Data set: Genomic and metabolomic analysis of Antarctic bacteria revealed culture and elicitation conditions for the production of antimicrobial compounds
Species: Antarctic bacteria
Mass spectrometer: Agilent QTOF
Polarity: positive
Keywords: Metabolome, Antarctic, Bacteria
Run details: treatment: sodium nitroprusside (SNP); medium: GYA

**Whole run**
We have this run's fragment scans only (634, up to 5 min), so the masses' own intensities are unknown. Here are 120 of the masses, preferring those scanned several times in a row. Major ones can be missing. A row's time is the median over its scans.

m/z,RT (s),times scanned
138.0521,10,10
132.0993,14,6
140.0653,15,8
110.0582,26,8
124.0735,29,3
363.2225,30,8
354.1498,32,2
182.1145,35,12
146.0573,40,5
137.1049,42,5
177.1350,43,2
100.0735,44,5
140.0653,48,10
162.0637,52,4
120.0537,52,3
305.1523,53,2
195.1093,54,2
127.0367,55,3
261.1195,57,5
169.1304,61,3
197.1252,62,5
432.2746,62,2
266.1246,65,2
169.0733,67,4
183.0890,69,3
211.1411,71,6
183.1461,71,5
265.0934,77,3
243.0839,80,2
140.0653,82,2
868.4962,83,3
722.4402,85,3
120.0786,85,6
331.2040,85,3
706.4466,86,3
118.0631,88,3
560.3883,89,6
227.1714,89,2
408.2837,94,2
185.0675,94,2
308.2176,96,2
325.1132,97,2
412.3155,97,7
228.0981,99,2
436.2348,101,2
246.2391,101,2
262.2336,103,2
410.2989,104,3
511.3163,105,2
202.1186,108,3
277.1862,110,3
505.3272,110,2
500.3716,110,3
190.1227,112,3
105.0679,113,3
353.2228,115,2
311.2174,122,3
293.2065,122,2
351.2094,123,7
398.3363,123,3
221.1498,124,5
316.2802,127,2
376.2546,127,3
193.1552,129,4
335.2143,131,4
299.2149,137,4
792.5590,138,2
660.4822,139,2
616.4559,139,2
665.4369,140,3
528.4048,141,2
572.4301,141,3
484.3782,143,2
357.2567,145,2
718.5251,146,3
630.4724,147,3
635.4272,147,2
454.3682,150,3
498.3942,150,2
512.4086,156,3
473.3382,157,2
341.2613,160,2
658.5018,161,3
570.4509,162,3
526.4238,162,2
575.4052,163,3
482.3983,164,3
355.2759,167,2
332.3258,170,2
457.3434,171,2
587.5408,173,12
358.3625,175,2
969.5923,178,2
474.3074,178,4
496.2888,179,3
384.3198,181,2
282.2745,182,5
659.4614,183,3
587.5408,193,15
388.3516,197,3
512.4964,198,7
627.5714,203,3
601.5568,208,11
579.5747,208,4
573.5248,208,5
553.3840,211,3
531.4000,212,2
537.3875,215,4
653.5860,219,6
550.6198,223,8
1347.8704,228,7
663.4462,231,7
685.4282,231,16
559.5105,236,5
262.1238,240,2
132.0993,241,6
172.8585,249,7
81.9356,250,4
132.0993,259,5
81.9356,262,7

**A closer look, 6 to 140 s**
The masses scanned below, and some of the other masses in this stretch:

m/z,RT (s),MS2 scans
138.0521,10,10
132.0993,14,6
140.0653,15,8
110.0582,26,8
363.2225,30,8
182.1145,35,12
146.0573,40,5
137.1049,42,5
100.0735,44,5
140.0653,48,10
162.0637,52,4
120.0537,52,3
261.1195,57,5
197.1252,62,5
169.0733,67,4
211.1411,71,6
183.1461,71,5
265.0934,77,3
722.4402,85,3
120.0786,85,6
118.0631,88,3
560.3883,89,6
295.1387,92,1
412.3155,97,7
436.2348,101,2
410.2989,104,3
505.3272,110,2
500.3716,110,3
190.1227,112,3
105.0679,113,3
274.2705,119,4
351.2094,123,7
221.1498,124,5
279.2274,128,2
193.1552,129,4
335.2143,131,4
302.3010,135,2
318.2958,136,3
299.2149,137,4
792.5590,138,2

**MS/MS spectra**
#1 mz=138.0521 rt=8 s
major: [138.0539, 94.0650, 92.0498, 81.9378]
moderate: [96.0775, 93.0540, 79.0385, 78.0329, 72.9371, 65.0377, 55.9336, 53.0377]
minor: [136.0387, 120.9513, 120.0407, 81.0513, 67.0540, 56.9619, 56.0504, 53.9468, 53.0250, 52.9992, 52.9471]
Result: The ion is C7H8NO2+. (p = 0.92).
Peak assignments: m/z 53.0377 C4H5+; m/z 56.0504 C3H6N+; m/z 65.0377 C5H5+; m/z 67.0540 C5H7+; m/z 78.0329 C5H4N+; m/z 92.0498 C6H6N+; m/z 94.0650 C6H8N+; m/z 138.0539 precursor

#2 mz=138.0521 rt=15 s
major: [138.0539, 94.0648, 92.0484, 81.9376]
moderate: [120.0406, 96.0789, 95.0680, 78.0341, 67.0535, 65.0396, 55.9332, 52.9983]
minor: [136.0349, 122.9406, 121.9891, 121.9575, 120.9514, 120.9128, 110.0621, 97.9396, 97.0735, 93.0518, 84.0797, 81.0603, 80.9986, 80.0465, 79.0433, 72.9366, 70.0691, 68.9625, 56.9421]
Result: The ion is C7H8NO2+. (p = 0.92).
Peak assignments: m/z 65.0396 C5H5+; m/z 67.0535 C5H7+; m/z 78.0341 C5H4N+; m/z 92.0484 C6H6N+; m/z 94.0648 C6H8N+; m/z 138.0539 precursor

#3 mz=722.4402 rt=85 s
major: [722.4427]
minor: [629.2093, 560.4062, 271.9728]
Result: Best ion formula, uncertain: C39H64NO11+. A better scan would help confirm this.

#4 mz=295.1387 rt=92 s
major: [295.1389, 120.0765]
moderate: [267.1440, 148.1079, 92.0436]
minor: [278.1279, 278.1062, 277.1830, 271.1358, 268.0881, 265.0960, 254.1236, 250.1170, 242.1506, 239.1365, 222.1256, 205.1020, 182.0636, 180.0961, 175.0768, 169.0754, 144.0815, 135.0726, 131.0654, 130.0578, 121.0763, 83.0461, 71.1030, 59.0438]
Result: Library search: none. Formula candidates: C13H19N4O4+, score 0.15. Neutral losses: CO to 267.1440.

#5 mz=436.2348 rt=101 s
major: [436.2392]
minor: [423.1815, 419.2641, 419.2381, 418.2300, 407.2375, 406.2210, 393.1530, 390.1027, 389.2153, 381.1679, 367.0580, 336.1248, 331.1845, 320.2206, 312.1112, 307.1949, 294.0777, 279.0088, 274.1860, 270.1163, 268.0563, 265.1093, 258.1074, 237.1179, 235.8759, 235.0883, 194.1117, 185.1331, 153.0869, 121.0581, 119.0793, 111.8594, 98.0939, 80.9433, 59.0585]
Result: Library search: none. Formula: undetermined. Neutral losses: C5H7NO3 to 307.1949. Small ions: 59.0585 C2H7N2+.

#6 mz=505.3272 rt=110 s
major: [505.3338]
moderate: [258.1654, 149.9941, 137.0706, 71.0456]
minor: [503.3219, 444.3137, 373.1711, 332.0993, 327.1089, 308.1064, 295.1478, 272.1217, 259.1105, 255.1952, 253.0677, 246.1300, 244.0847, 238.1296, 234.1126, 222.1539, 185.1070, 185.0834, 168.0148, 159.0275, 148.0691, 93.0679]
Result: Best ion formula, uncertain: C24H50NaO9+. This ion alone may not settle the call.

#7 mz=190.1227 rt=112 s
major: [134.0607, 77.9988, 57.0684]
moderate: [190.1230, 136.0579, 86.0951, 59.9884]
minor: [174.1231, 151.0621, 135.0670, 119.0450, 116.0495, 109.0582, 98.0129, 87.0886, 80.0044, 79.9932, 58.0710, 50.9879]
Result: Best ion formula, uncertain: C12H16NO+. (p = 0.54).
Peak assignments: m/z 57.0684 C4H9+; m/z 86.0951 C5H12N+; m/z 134.0607 C8H8NO+; m/z 190.1230 precursor

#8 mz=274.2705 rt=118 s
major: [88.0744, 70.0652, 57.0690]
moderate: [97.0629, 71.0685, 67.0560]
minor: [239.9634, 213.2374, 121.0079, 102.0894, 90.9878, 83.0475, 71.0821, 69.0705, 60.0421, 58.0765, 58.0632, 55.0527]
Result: The ion is C16H36NO2+. (p = 0.99).
Peak assignments: m/z 55.0527 C4H7+; m/z 57.0690 C4H9+; m/z 69.0705 C5H9+; m/z 70.0652 C4H8N+; m/z 83.0475 C5H7O+; m/z 88.0744 C4H10NO+; m/z 97.0629 C6H9O+
Chance of each structure: 0.32 Lauryldiethanolamine, CCCCCCCCCCCCN(CCO)CCO as [M+H]+; 0.05 2-[2-ethyldecyl(2-hydroxyethyl)amino]ethanol, CCCCCCCCC(CC)CN(CCO)CCO as [M+H]+; 0.04 Palmitic acid, CCCCCCCCCCCCCCCC(=O)O as [M+NH4]+; 0.59 not listed

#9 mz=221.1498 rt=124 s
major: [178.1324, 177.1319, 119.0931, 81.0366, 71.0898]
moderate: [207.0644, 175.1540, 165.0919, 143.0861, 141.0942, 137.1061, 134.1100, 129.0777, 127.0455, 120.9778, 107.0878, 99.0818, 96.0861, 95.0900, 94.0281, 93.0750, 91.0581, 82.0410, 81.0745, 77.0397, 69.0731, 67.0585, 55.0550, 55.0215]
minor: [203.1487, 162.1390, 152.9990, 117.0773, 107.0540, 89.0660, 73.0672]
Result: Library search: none. Formula: undetermined. Small ions: 55.0550 C4H7+.

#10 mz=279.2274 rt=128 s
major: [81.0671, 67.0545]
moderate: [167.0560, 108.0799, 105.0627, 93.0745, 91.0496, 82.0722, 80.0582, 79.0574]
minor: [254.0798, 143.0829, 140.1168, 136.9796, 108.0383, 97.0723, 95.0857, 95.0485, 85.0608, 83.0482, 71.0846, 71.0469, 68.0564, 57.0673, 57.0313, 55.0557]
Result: The ion is C16H32NaO2+. This ion alone may not settle the call. (p = 0.92).
Peak assignments: m/z 67.0545 C5H7+; m/z 71.0846 C5H11+; m/z 95.0857 C7H11+

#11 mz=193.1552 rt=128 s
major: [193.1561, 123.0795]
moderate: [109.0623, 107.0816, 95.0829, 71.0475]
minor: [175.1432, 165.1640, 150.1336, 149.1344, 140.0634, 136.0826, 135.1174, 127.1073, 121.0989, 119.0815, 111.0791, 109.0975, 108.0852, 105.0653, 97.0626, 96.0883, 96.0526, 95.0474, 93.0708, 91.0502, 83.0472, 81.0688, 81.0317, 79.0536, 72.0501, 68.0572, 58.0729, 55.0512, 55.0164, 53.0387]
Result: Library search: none. Formula: undetermined.

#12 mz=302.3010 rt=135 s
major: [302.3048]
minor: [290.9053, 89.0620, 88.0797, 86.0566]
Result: The ion is C18H40NO2+. A better scan would help confirm this.

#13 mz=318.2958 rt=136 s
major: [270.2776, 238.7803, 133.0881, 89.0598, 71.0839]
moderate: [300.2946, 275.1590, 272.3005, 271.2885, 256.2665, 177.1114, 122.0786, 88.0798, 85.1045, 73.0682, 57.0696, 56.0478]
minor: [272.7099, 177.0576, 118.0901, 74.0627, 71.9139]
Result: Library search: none. Formula: undetermined. Small ions: 89.0598 C4H9O2+, 71.0839 C5H11+, 57.0696 C4H9+, 56.0478 C3H6N+. Possible markers: 89.0598 (polyethylene glycol unit).

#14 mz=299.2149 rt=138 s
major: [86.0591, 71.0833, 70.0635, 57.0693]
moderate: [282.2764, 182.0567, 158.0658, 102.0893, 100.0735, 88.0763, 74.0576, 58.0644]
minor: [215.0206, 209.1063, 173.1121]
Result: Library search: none. Formula: undetermined. Small ions: 88.0763 C4H10NO+, 86.0591 C4H8NO+, 70.0635 C4H8N+, 58.0644 C3H8N+, 57.0693 C4H9+. Possible markers: 70.0635 (proline immonium).

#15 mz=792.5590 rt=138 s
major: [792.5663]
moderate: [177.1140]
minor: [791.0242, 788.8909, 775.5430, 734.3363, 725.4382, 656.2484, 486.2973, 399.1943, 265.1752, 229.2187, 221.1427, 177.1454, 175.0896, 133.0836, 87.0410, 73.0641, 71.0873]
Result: Best ion formula, uncertain: C38H82NO15+. A better scan would help confirm this.

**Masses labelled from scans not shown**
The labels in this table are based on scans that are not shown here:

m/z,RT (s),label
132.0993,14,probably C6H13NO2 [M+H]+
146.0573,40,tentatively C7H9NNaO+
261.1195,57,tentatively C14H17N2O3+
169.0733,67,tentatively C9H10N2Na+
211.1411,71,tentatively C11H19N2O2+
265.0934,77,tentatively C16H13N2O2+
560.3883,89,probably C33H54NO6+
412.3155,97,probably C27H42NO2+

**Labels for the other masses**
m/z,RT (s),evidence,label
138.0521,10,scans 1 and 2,C7H8NO2+
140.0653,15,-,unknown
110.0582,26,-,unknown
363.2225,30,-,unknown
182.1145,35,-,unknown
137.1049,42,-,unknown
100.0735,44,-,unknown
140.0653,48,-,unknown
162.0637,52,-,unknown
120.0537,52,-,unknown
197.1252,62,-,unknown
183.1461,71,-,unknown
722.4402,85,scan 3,tentatively C39H64NO11+
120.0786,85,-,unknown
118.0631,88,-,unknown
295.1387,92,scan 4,unknown
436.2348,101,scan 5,unknown
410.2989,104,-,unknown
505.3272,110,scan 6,tentatively C24H50NaO9+
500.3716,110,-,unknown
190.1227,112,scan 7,tentatively C12H16NO+
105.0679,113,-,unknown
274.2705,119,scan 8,C16H36NO2+
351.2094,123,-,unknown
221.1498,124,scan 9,unknown
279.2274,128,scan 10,probably C16H32NaO2+
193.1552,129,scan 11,unknown
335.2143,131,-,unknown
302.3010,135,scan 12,probably C18H40NO2+
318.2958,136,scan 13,unknown
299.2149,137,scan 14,unknown
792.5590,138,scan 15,tentatively C38H82NO15+